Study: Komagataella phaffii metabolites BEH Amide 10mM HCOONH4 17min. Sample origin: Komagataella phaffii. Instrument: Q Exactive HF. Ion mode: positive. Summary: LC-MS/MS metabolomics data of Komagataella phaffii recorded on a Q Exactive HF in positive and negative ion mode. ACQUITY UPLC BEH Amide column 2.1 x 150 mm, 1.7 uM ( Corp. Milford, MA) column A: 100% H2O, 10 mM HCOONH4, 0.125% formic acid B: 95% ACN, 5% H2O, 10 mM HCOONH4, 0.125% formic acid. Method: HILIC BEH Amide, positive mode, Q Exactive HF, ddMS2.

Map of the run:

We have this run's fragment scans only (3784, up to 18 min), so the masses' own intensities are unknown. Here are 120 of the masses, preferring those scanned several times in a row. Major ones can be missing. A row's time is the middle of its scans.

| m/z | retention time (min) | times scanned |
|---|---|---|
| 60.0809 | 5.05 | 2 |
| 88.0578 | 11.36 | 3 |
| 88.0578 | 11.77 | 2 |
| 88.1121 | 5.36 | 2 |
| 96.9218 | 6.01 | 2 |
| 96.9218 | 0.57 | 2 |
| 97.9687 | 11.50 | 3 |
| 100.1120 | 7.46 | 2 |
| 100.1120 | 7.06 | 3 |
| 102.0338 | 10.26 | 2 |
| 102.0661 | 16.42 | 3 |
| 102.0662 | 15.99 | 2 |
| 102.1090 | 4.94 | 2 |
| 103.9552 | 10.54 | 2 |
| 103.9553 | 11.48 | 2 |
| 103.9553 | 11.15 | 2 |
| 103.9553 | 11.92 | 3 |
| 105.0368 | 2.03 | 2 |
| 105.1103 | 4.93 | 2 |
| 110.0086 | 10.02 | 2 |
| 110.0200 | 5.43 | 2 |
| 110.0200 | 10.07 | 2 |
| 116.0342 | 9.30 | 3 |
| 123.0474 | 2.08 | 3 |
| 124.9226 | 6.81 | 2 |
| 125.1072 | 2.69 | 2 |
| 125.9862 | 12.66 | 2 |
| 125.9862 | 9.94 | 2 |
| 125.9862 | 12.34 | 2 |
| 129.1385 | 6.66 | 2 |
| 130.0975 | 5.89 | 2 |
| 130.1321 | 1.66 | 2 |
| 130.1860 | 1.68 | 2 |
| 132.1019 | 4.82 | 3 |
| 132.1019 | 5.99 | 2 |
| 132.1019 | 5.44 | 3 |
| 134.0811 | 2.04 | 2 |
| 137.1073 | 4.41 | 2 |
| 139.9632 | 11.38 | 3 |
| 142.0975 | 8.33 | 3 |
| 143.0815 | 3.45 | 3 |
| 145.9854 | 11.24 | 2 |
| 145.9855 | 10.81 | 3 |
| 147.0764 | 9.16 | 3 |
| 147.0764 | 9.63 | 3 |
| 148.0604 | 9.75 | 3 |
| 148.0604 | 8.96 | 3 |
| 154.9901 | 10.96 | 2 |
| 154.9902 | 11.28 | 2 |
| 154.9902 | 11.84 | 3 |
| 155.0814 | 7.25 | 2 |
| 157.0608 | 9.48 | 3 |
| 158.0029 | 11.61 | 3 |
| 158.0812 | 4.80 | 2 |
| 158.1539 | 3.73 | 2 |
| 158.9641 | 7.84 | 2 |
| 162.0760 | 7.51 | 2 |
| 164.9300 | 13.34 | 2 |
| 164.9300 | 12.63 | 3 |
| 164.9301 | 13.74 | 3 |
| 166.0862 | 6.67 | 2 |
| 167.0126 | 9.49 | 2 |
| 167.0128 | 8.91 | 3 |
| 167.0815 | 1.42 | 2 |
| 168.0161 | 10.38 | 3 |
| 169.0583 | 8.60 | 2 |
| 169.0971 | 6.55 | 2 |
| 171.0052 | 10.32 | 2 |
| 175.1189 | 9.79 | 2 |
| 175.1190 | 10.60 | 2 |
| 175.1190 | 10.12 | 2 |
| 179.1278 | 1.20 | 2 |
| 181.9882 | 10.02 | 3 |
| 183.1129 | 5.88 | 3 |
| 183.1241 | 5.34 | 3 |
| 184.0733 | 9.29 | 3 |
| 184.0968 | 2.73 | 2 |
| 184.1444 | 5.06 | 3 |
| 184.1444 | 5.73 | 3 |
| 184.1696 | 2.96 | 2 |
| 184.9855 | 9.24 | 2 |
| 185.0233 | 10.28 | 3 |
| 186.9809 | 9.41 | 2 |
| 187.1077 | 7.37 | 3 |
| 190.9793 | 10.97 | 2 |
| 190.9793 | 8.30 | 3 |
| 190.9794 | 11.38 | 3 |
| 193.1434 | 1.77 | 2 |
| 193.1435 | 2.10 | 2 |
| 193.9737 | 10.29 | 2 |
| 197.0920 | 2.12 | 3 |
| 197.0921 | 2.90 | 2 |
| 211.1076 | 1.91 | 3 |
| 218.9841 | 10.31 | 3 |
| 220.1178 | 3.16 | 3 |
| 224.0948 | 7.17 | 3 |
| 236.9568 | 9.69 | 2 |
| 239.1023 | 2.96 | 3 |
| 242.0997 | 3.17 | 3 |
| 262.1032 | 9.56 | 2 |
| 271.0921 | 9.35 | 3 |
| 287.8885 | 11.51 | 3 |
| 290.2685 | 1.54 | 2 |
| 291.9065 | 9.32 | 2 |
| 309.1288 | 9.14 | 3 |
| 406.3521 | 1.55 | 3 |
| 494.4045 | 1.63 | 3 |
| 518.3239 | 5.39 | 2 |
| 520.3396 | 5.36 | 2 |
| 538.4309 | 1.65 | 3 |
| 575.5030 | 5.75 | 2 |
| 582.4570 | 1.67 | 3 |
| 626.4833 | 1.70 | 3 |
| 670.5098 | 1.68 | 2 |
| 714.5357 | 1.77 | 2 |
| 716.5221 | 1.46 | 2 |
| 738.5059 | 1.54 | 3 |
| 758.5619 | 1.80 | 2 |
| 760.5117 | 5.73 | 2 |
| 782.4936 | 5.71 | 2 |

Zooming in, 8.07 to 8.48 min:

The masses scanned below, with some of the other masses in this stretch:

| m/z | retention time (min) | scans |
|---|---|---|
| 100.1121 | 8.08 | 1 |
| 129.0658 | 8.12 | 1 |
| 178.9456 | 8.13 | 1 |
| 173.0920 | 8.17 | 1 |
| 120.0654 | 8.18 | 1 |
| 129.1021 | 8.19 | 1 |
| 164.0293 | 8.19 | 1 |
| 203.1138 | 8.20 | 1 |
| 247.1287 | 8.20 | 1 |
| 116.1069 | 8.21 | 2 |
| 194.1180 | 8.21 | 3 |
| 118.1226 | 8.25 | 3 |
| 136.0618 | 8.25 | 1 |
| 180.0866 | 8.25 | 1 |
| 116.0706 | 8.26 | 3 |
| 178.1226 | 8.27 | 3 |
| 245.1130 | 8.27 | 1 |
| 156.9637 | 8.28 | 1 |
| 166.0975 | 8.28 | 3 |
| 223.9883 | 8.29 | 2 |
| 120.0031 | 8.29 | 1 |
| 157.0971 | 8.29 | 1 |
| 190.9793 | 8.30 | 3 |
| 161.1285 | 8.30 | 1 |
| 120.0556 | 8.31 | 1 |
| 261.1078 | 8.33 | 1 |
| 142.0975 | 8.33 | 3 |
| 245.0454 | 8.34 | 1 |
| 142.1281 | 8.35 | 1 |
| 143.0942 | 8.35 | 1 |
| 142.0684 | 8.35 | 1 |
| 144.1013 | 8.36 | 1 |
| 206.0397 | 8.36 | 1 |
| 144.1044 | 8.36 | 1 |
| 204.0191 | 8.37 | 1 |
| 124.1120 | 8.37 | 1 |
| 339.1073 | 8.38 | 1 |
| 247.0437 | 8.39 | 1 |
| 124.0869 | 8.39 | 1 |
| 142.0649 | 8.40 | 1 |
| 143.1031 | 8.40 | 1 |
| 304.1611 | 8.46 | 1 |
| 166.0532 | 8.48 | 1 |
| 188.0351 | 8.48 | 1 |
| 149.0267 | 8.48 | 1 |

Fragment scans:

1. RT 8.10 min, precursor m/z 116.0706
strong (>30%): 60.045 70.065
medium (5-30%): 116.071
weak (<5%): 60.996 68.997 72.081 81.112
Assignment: Ion formula C5H10NO2+; adduct and structure open. Likely class: Carboxylic acids and derivatives.
Peaks:
60.045 = C2H6NO+
70.065 = C4H8N+
116.071 = C5H10NO2+ precursor

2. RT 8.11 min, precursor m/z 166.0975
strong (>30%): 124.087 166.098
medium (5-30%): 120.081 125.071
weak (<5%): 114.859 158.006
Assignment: Ion C8H12N3O+, likely [M+H]+ of C8H11N3O; structure open.
Peaks:
124.087 = C6H10N3+
125.071 = C6H9N2O+
166.098 = C8H12N3O+ precursor

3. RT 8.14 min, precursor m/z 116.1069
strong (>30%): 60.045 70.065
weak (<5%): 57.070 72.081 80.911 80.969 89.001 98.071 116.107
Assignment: Ion formula C6H14NO+; adduct and structure open.
Peaks:
60.045 = C2H6NO+
70.065 = C4H8N+
116.107 = C6H14NO+ precursor

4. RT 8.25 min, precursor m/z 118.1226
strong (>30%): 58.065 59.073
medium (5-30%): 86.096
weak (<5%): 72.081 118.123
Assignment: Ion C6H16NO+, likely [M+H]+ of C6H15NO; structure open.
Possible structures for C6H16NO [M]+ (probability):
2-methylcholine, CC(O)C[N+](C)(C)C, p=0.12
3-hydroxypropyl(trimethyl)azanium, C[N+](C)(C)CCCO, p=0.04
not listed, p=0.84
Peaks:
58.065 = C3H8N+
86.096 = C5H12N+
118.123 = C6H16NO+ precursor

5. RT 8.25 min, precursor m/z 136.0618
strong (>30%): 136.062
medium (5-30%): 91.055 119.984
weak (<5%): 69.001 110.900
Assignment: Best ion formula, uncertain: C5H6N5+.

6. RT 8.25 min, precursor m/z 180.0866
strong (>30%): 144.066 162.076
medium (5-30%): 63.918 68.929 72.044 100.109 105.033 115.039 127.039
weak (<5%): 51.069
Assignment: Ion C6H14NO5+, likely [M+H]+ of C6H13NO5; structure open.
Possible structures for C6H13NO5 [M+H]+ (probability):
2-amino-3,4,5,6-tetrahydroxyhexanal, NC(C=O)C(O)C(O)C(O)CO, p=0.12
Glucosamine, NC1C(O)OC(CO)C(O)C1O, p=0.08
4-amino-2,3,5,6-tetrahydroxyhexanal, NC(C(O)CO)C(O)C(O)C=O, p=0.05
5-amino-2,3,4-trihydroxyhexanoic acid, CC(N)C(O)C(O)C(O)C(=O)O, p=0.04
2-(2,3,4-trihydroxybutylamino)acetic acid, O=C(O)CNCC(O)C(O)CO, p=0.04
not listed, p=0.67
Peaks:
72.044 = C3H6NO+
115.039 = C5H7O3+
127.039 = C6H7O3+
144.066 = C6H10NO3+
162.076 = C6H12NO4+

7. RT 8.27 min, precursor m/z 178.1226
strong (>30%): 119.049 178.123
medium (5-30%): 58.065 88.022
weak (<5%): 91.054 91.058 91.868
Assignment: Ion formula C11H16NO+; adduct and structure open.
Possible structures for C11H16NO [M]+ (probability):
(3-formylphenyl)methyl-trimethylazanium, C[N+](C)(C)Cc1cccc(C=O)c1, p=0.18
(2-formylphenyl)methyl-trimethylazanium, C[N+](C)(C)Cc1ccccc1C=O, p=0.18
trimethyl(phenacyl)azanium, C[N+](C)(C)CC(=O)c1ccccc1, p=0.16
(4-formylphenyl)methyl-trimethylazanium, C[N+](C)(C)Cc1ccc(C=O)cc1, p=0.04
not listed, p=0.44
Peaks:
58.065 = C3H8N+
91.054 = C7H7+
119.049 = C8H7O+
178.123 = C11H16NO+ precursor

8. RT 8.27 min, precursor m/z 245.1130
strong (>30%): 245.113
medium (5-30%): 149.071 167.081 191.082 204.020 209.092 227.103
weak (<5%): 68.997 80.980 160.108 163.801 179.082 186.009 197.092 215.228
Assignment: Ion C10H17N2O5+, likely [M+H]+ of C10H16N2O5; structure open. Likely class: Diazines.
Possible structures for C10H16N2O5 [M+H]+ (probability):
CC(=O)c1nc(C(O)C(O)C(O)CO)c(C)[nH]1, p=0.05
1-[6-(2,3-dihydroxypropyl)pyrazin-2-yl]propane-1,2,3-triol, OCC(O)Cc1cncc(C(O)C(O)CO)n1, p=0.05
OCC(O)Cc1cnc(C(O)C(O)CO)cn1, p=0.04
OCC(O)C(O)C(O)C(O)Cc1cnccn1 (in silico), p=0.04
not listed, p=0.82
Peaks:
68.997 = C3HO2+
149.071 = C8H9N2O+
167.081 = C8H11N2O2+
179.082 = C9H11N2O2+
191.082 = C10H11N2O2+
197.092 = C9H13N2O3+
209.092 = C10H13N2O3+
227.103 = C10H15N2O4+
245.113 = C10H17N2O5+ precursor

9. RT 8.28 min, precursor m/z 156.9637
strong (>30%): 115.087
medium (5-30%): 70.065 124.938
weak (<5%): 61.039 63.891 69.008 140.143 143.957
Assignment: Losses from the precursor: CH4O to 124.938.

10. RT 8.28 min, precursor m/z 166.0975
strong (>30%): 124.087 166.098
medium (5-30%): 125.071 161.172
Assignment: Ion C8H12N3O+, likely [M+H]+ of C8H11N3O; structure open.
Possible structures for C8H11N3O [M+H]+ (probability):
CC(=O)Nc1cc(C)cc(N)n1 (in silico), p=0.08
CC(=O)Nc1ccc(C)c(N)n1 (in silico), p=0.04
CC(=O)Nc1nc(N)ccc1C (in silico), p=0.03
not listed, p=0.85
Peaks:
124.087 = C6H10N3+
125.071 = C6H9N2O+
166.098 = C8H12N3O+ precursor

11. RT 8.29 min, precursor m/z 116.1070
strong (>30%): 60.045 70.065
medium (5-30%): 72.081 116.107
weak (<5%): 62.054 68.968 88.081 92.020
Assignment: Ion formula C6H14NO+; adduct and structure open.
Peaks:
60.045 = C2H6NO+
70.065 = C4H8N+
72.081 = C4H10N+
116.107 = C6H14NO+ precursor

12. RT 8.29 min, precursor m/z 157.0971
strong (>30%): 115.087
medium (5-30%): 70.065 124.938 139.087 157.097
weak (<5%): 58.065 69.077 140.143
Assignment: Ion C7H13N2O2+, likely [M+H]+ of C7H12N2O2; structure open.
Possible structures for C7H12N2O2 [M+H]+ (probability):
CC(=O)NC1CCCNC1=O, p=0.33
not listed, p=0.67
Peaks:
70.065 = C4H8N+
115.087 = C5H11N2O+
139.087 = C7H11N2O+
157.097 = C7H13N2O2+ precursor

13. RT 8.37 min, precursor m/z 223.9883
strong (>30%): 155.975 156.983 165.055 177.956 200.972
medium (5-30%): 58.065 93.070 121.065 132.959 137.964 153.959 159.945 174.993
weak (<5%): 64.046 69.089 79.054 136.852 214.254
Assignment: Likely inorganic or metal-containing ion. This scan alone may not settle the call.

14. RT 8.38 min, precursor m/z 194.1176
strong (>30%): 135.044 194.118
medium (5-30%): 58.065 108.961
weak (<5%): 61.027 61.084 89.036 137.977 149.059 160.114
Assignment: Ion C11H16NO2+, likely [M+H]+ of C11H15NO2; structure open.
Possible structures for C11H15NO2 [M+H]+ (probability):
pentyl pyridine-4-carboxylate, CCCCCOC(=O)c1ccncc1, p=0.15
not listed, p=0.85
Peaks:
58.065 = C3H8N+
135.044 = C8H7O2+
149.059 = C9H9O2+
194.118 = C11H16NO2+ precursor

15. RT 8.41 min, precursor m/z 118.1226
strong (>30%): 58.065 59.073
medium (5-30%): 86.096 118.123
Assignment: Ion C6H16NO+, likely [M+H]+ of C6H15NO; structure open.
Possible structures for C6H16NO [M]+ (probability):
2-methylcholine, CC(O)C[N+](C)(C)C, p=0.12
3-hydroxypropyl(trimethyl)azanium, C[N+](C)(C)CCCO, p=0.04
not listed, p=0.84
Peaks:
58.065 = C3H8N+
86.096 = C5H12N+
118.123 = C6H16NO+ precursor

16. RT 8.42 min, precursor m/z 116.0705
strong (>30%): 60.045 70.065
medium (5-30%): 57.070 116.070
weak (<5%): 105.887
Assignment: [M+H]+ of C5H9NO2; best candidate, uncertain: Proline, O=C(O)C1CCCN1.
Possible structures for C5H9NO2 [M+H]+ (probability):
Proline, O=C(O)C1CCCN1, p=0.66
not listed, p=0.34
Peaks:
57.070 = C4H9+
60.045 = C2H6NO+
70.065 = C4H8N+
116.070 = C5H10NO2+ precursor

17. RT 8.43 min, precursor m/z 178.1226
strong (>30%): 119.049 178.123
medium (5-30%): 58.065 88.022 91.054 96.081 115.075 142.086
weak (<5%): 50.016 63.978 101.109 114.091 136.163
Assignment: Ion formula C11H16NO+; adduct and structure open.
Possible structures for C11H16NO [M]+ (probability):
trimethyl(phenacyl)azanium, C[N+](C)(C)CC(=O)c1ccccc1, p=0.20
(2-formylphenyl)methyl-trimethylazanium, C[N+](C)(C)Cc1ccccc1C=O, p=0.20
(3-formylphenyl)methyl-trimethylazanium, C[N+](C)(C)Cc1cccc(C=O)c1, p=0.07
[(E)-2-(4-hydroxyphenyl)ethenyl]-trimethylazanium, C[N+](C)(C)C=Cc1ccc(O)cc1, p=0.05
(4-formylphenyl)methyl-trimethylazanium, C[N+](C)(C)Cc1ccc(C=O)cc1, p=0.03
not listed, p=0.45
Peaks:
58.065 = C3H8N+
91.054 = C7H7+
96.081 = C6H10N+
114.091 = C6H12NO+
119.049 = C8H7O+
178.123 = C11H16NO+ precursor

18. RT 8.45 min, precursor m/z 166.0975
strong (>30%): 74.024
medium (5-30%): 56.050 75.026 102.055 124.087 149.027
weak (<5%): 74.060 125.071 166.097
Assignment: Ion formula C8H12N3O+; adduct and structure open. This scan alone may not settle the call. Much of the strong signal is not assigned to this ion.

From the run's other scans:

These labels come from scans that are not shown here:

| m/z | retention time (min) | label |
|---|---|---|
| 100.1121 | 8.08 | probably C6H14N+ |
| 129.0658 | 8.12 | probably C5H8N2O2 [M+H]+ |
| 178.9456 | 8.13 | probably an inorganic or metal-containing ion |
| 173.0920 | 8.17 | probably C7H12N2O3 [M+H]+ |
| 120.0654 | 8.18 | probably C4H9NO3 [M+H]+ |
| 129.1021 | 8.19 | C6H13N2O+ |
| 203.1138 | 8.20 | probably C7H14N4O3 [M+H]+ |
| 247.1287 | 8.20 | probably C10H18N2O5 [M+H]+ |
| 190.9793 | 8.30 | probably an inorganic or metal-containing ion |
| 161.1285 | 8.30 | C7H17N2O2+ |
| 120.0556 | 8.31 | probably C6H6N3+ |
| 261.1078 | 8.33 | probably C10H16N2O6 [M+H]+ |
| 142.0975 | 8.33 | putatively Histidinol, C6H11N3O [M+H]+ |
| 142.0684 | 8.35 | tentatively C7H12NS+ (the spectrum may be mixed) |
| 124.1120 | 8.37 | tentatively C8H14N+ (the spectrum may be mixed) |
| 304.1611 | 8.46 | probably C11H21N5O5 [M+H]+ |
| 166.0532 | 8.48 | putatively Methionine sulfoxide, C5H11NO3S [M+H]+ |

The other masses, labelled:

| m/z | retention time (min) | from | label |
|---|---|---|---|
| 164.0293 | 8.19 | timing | probably [M+2Na-H]+ of the molecule that gives 120.0654 (C4H9NO3) |
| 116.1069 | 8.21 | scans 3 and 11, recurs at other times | C6H14NO+ (perhaps background, or a peak's tail) |
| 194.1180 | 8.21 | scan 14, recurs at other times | probably C11H15NO2 [M+H]+ (perhaps background, or a peak's tail) |
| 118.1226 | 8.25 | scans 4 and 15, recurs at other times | probably C6H15NO [M+H]+ (perhaps background, or a peak's tail) |
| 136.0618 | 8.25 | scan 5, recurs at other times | tentatively C5H6N5+ (perhaps background, or a peak's tail) |
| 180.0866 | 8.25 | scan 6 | probably C6H13NO5 [M+H]+ |
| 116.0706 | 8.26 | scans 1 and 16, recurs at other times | tentatively Proline, C5H9NO2 [M+H]+ (perhaps background, or a peak's tail) |
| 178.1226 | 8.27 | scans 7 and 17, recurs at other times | C11H16NO+ (perhaps background, or a peak's tail) |
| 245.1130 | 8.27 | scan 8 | probably C10H16N2O5 [M+H]+ |
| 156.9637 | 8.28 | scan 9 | unassigned |
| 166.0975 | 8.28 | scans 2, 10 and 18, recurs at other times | probably C8H11N3O [M+H]+ (perhaps background, or a peak's tail) |
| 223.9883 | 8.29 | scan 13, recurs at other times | probably an inorganic or metal-containing ion (perhaps background, or a peak's tail) |
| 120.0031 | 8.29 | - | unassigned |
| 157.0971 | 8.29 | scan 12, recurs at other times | probably C7H12N2O2 [M+H]+ (perhaps background, or a peak's tail) |
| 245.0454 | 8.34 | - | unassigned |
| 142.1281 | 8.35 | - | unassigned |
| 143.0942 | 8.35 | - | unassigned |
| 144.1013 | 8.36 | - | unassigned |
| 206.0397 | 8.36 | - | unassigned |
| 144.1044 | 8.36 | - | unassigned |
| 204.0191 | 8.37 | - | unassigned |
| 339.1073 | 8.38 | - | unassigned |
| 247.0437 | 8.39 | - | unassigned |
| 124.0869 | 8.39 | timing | probably [M+H-H2O]+ of the molecule that gives 142.0975 (putatively Histidinol) |
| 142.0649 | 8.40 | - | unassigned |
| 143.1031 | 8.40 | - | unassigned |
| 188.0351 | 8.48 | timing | probably [M+Na]+ of the molecule that gives 166.0532 (putatively Methionine sulfoxide) |
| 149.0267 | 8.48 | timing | probably [M+H-NH3]+ of the molecule that gives 166.0532 (putatively Methionine sulfoxide) |

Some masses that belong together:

- At 8.18 min, 2 masses probably come from one molecule, C4H9NO3: 120.0654 [M+H]+ and 164.0293 [M+2Na-H]+.
- At 8.33 min, 2 masses probably come from one molecule, putatively Histidinol (C6H11N3O): 142.0975 [M+H]+ and 124.0869 [M+H-H2O]+.
- At 8.48 min, 3 masses probably come from one molecule, putatively Methionine sulfoxide (C5H11NO3S): 166.0532 [M+H]+, 188.0351 [M+Na]+ and 149.0267 [M+H-NH3]+.